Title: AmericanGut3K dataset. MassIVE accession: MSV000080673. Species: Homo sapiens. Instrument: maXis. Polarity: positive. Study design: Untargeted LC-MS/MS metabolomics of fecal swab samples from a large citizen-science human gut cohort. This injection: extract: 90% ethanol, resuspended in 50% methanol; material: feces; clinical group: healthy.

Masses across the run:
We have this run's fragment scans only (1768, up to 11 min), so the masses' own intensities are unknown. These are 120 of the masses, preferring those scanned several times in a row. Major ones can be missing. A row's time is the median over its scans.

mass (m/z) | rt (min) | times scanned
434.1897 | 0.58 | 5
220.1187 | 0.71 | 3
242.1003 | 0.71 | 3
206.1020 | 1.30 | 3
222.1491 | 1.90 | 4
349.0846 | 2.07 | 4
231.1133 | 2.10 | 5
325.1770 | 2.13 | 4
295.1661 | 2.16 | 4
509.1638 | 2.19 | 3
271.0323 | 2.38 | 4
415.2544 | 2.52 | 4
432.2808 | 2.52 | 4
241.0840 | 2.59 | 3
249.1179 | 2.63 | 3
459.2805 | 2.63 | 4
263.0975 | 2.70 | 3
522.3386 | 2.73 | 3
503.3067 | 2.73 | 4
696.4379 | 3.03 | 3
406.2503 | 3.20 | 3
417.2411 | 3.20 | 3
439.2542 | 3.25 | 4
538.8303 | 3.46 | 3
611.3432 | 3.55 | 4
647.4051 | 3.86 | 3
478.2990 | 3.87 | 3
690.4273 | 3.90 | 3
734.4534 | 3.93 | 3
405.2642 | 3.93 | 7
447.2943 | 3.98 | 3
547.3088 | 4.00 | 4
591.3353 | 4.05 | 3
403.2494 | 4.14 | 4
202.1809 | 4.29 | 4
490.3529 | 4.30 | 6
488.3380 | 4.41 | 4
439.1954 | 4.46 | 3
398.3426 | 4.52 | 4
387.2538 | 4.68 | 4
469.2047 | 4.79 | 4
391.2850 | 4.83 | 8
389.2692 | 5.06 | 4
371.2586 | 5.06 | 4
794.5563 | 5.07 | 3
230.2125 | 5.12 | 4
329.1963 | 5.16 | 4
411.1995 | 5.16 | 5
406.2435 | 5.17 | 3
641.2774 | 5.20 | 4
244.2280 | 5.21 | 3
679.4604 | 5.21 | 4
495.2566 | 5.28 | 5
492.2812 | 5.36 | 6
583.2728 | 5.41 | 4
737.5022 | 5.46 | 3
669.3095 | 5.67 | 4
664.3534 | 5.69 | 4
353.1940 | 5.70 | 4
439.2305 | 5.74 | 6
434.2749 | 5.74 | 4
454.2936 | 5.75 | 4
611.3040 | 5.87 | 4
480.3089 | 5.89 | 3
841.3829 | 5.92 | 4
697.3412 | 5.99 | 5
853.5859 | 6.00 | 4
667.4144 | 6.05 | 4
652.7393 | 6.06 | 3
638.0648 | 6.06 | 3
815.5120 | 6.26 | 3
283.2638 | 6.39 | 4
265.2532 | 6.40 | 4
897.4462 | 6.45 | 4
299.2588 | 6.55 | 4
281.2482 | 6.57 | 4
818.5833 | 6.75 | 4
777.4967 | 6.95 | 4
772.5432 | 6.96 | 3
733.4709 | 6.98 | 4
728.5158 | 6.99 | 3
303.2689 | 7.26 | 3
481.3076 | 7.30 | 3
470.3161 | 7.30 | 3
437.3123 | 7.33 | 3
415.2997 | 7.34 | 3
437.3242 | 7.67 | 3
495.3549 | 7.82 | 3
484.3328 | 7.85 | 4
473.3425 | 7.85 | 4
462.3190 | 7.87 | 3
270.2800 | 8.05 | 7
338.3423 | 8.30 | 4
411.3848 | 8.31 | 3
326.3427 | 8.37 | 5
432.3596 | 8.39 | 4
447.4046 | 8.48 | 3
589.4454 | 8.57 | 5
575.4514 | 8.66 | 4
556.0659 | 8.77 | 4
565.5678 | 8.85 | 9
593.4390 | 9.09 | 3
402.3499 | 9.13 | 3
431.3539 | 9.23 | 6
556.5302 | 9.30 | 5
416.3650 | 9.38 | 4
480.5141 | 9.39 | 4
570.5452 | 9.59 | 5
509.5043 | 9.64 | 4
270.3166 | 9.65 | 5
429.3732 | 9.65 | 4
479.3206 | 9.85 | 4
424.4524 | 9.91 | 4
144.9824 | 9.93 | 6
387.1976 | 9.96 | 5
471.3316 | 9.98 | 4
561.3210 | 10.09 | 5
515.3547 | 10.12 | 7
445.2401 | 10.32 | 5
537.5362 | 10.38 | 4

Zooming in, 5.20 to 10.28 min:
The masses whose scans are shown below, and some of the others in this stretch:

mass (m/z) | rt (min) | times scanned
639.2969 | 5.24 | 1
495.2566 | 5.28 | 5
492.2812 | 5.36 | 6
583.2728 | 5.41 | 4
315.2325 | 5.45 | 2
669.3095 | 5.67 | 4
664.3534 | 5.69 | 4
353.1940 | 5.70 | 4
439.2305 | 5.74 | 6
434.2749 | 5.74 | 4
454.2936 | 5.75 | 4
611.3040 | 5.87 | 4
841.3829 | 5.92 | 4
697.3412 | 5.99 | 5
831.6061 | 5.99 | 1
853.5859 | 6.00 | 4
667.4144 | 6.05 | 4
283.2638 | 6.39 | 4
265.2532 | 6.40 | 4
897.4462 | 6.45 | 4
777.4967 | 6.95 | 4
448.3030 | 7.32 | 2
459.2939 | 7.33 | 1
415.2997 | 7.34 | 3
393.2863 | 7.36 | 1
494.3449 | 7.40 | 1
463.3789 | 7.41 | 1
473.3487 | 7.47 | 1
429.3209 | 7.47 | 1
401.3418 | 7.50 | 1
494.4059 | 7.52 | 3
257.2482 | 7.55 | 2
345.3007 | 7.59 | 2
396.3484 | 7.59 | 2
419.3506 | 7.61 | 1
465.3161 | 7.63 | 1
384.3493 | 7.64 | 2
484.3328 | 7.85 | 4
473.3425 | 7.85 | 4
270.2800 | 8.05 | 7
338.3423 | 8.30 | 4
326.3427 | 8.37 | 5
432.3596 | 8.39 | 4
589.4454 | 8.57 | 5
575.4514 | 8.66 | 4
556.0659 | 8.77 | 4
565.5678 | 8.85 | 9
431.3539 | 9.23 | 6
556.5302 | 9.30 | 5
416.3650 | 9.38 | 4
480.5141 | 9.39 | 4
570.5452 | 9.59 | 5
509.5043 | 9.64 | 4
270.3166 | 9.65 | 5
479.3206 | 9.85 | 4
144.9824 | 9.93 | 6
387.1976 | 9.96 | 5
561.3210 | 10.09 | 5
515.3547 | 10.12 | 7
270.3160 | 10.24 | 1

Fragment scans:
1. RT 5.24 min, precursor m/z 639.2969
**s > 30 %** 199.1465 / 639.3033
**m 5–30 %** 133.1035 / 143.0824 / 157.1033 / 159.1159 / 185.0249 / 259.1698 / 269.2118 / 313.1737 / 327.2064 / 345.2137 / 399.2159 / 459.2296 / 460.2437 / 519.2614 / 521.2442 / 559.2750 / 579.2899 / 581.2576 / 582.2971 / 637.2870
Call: Best ion formula, uncertain: C30H48NaO13+. A better scan would help confirm this.

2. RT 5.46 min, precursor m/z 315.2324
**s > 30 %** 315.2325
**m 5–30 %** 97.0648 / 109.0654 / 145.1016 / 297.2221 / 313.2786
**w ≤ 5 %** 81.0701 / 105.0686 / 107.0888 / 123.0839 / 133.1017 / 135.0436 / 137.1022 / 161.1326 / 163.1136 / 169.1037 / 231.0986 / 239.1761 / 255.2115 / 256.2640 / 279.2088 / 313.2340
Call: Ion formula C21H31O2+; adduct and structure open. (p = 1.00). Class: Steroids and steroid derivatives.
Structure candidates for C21H30O2 [M+H]+, most likely first:
- progesterone, CC(=O)C1CCC2C3CCC4=CC(=O)CCC4(C)C3CCC12C 0.26
- CC1C=CC2C3CCC4=CC(=O)CCC4(C)C3CCC2(C)C1O 0.05
- CC1(C)CC2C3CCC4=CC(=O)CCC4(C)C3CCC2(C)C1=O 0.04
- not listed 0.65
Peaks:
- m/z 81.0701 C6H9+
- m/z 97.0648 C6H9O+
- m/z 109.0654 C7H9O+
- m/z 135.0436 C8H7O2+
- m/z 145.1016 C11H13+
- m/z 161.1326 C12H17+
- m/z 255.2115 C19H27+
- m/z 297.2221 C21H29O+
- m/z 315.2325 C21H31O2+ (precursor)

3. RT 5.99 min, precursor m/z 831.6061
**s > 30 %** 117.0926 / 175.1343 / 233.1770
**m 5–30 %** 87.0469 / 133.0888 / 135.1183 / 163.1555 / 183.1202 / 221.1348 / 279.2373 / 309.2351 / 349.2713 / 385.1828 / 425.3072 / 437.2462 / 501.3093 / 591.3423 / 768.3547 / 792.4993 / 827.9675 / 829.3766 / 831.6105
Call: Ion formula C42H87O15+; adduct and structure open. A better scan would help confirm this. Some main peaks are unassigned, so the spectrum may be mixed.

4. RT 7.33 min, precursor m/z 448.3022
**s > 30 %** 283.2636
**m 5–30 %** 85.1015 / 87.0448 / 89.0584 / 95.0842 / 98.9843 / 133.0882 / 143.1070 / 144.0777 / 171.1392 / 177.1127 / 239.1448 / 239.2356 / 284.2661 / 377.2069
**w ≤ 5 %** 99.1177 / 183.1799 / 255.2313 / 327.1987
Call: Low-mass fragments fit 143.1070 C8H15O2+, 87.0448 C4H7O2+, 85.1015 C6H13+.

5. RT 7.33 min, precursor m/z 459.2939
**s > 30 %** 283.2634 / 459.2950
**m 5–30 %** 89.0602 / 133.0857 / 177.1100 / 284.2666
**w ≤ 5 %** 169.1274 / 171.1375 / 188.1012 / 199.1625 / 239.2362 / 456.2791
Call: Best ion formula, uncertain: C24H43O8+. A better scan would help confirm this. (p = 0.68).
Peaks:
- m/z 89.0602 C4H9O2+
- m/z 171.1375 C10H19O2+
- m/z 283.2634 C18H35O2+
- m/z 459.2950 C24H43O8+ (precursor)

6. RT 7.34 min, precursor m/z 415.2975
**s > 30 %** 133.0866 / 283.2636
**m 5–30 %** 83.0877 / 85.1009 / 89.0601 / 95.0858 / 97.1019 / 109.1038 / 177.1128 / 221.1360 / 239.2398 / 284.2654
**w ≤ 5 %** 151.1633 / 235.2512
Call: Low-mass fragments fit 97.1019 C7H13+, 95.0858 C7H11+, 89.0601 C4H9O2+, 85.1009 C6H13+. Possible markers: 89.0601 (polyethylene glycol unit).

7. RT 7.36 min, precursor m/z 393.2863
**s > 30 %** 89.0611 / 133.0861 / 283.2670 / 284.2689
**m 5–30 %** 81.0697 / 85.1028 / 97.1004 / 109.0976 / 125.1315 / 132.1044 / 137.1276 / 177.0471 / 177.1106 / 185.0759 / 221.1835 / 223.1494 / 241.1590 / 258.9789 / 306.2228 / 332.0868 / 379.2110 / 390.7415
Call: Low-mass fragments fit 81.0697 C6H9+.

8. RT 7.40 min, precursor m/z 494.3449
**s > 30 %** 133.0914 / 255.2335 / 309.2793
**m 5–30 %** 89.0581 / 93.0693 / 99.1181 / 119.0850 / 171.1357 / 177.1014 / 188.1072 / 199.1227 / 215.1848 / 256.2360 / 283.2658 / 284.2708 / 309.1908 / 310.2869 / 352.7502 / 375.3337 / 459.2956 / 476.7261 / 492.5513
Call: No annotation.

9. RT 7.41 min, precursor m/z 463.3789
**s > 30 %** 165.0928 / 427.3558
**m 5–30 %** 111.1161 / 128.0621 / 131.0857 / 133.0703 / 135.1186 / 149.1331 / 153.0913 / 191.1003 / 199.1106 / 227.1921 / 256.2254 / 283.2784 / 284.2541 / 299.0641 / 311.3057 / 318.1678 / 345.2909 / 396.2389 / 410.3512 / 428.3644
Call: Best ion formula, uncertain: C29H51O4+.

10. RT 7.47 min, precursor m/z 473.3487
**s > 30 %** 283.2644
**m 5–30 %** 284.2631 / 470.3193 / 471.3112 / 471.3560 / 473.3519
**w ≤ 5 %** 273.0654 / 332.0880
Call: Best ion formula, uncertain: C26H49O7+. Another ion of the same compound would help confirm this. (p = 0.80).
Peaks:
- m/z 283.2644 C18H35O2+
- m/z 473.3519 C26H49O7+ (precursor)

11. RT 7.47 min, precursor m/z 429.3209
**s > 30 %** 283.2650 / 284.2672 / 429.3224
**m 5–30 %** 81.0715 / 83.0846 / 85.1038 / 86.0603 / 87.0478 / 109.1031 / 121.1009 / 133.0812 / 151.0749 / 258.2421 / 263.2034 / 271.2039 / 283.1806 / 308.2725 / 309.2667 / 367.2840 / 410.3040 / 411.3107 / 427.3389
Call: Best ion formula, uncertain: C24H45O6+.

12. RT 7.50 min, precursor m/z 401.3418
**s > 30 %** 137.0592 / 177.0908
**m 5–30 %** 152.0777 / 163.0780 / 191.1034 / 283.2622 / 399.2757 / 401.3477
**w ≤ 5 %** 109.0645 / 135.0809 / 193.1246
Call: C27H45O2+; most likely C27H44O2 as [M+H]+. No structure assigned. A better scan would help confirm this. (p = 0.76).
Structure candidates for C27H44O2 [M+H]+, most likely first:
- 2,8-dimethyl-2-(4,8,12-trimethyltridecyl)chromen-6-ol, Cc1cc(O)cc2c1OC(C)(CCCC(C)CCCC(C)CCCC(C)C)C=C2 0.11
- CC(=CCCC1(C)CCc2cc(O)cc(C)c2O1)CCCC(C)CCCC(C)C 0.09
- CC(=CCCC(C)CCCC1(C)CCc2cc(O)cc(C)c2O1)CCCC(C)C 0.09
- not listed 0.71
Peaks:
- m/z 109.0645 C7H9O+
- m/z 135.0809 C9H11O+
- m/z 137.0592 C8H9O2+
- m/z 177.0908 C11H13O2+

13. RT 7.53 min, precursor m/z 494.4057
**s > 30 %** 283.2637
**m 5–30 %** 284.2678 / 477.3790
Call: Ion formula C26H56NO7+; adduct and structure open. Some main peaks are unassigned, so the spectrum may be mixed.

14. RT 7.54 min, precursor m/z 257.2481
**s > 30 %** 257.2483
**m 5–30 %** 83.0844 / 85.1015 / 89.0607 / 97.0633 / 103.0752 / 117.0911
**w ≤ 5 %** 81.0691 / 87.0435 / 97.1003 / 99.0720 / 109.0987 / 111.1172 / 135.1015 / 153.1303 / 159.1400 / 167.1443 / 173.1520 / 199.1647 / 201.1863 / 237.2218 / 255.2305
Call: Ion formula C16H33O2+; adduct and structure open.

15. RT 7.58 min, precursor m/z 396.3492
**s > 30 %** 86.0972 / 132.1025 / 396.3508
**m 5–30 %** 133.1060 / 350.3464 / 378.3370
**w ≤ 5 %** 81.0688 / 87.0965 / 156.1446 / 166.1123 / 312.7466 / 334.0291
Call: Likely the lipid FA 18:1 amide of leucine (C24H45NO3, [M+H]+). A better scan would help confirm this. (p = 0.71).
Peaks:
- m/z 86.0972 C5H12N+
- m/z 132.1025 C6H14NO2+
- m/z 378.3370 C24H44NO2+
- m/z 396.3508 C24H46NO3+ (precursor)

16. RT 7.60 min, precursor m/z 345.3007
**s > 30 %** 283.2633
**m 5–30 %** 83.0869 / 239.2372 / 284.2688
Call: [M+H]+ of C20H40O4; a weak lead is 2-(2-hydroxyethoxy)ethyl hexadecanoate, CCCCCCCCCCCCCCCC(=O)OCCOCCO or something close to it. (p = 0.62). Class: Fatty Acyls. A better scan would help confirm this.
Peaks:
- m/z 239.2372 C16H31O+
- m/z 283.2633 C18H35O2+

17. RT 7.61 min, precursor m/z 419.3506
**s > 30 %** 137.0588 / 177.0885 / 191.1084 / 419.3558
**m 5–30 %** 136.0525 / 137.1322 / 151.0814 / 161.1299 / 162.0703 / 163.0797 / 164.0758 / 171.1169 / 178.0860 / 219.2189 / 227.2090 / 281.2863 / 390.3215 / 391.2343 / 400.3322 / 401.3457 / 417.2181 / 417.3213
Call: Best ion formula, uncertain: C27H47O3+. A better scan would help confirm this.

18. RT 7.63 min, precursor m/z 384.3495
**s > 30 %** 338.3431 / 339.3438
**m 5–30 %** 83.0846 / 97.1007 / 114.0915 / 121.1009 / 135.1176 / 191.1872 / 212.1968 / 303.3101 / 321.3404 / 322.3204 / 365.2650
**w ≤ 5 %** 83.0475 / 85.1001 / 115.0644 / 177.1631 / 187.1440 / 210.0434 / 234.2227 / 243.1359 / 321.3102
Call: Ion formula C23H46NO3+; adduct and structure open. A better scan would help confirm this. (p = 0.96).
Peaks:
- m/z 97.1007 C7H13+
- m/z 114.0915 C6H12NO+
- m/z 121.1009 C9H13+
- m/z 135.1176 C10H15+
- m/z 338.3431 C22H44NO+

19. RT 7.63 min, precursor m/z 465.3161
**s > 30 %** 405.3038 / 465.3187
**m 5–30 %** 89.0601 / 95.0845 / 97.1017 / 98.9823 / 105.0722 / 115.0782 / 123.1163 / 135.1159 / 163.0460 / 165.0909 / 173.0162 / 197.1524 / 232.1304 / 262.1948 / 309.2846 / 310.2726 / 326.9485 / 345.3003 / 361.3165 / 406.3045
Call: Low-mass fragments fit 97.1017 C7H13+, 89.0601 C4H9O2+. Possible markers: 89.0601 (polyethylene glycol unit).

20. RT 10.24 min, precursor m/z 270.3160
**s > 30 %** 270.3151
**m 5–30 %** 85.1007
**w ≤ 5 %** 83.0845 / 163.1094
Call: Ion formula C18H40N+; adduct and structure open. (p = 1.00). Class: Organonitrogen compounds.
Peaks:
- m/z 85.1007 C6H13+
- m/z 270.3151 C18H40N+ (precursor)

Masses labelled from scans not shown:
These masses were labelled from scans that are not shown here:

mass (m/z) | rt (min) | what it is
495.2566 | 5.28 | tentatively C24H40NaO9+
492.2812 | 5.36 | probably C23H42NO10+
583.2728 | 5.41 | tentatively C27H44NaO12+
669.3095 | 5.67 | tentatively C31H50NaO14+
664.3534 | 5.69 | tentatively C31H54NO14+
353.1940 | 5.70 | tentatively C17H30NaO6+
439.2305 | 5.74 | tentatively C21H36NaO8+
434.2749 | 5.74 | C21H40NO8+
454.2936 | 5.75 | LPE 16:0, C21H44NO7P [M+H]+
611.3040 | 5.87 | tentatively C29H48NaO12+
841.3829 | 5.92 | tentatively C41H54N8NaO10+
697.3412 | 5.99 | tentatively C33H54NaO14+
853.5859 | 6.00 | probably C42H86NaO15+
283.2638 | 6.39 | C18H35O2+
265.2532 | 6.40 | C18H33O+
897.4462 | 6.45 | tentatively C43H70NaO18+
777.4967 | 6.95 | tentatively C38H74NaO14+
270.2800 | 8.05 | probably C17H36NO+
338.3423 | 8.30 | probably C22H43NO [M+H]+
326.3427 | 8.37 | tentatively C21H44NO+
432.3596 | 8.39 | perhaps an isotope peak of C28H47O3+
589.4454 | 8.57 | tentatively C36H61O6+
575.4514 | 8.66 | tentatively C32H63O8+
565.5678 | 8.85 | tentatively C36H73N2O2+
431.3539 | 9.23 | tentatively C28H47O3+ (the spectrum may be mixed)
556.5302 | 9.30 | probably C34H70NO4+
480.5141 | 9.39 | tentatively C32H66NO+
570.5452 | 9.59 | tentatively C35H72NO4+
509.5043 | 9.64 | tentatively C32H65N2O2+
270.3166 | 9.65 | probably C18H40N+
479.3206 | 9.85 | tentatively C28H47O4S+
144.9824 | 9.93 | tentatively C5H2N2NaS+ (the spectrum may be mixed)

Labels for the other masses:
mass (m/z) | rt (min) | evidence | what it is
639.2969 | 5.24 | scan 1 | tentatively C30H48NaO13+
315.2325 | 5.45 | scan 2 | C21H31O2+
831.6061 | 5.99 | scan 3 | probably C42H87O15+ (the spectrum may be mixed)
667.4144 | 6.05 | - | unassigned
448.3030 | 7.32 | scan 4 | unassigned
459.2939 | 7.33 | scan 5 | tentatively C24H43O8+
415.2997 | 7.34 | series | probably a PEG-type polymer or detergent, in a series 44.026 Da apart in neutral mass
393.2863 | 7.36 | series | probably a PEG-type polymer or detergent, in a series 44.026 Da apart in neutral mass
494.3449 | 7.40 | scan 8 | unassigned
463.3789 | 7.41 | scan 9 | tentatively C29H51O4+
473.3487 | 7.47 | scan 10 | tentatively C26H49O7+
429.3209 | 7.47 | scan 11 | tentatively C24H45O6+
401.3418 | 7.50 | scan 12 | probably C27H44O2 [M+H]+
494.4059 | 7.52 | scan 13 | probably C26H56NO7+ (the spectrum may be mixed)
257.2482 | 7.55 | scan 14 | probably C16H33O2+
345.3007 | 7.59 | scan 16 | tentatively 2-(2-hydroxyethoxy)ethyl hexadecanoate or an isomer, C20H40O4 [M+H]+, usually a lab contaminant
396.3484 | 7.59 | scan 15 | likely FA 18:1 amide of leucine, C24H45NO3 [M+H]+
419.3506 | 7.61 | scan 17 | tentatively C27H47O3+
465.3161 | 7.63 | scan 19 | unassigned
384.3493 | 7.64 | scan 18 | probably C23H46NO3+
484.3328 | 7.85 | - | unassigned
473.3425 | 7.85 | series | probably a PEG-type polymer or detergent, in a series 44.026 Da apart in neutral mass
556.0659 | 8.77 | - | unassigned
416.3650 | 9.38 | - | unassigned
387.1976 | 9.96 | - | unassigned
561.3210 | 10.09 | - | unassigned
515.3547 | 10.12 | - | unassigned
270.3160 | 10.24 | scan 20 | C18H40N+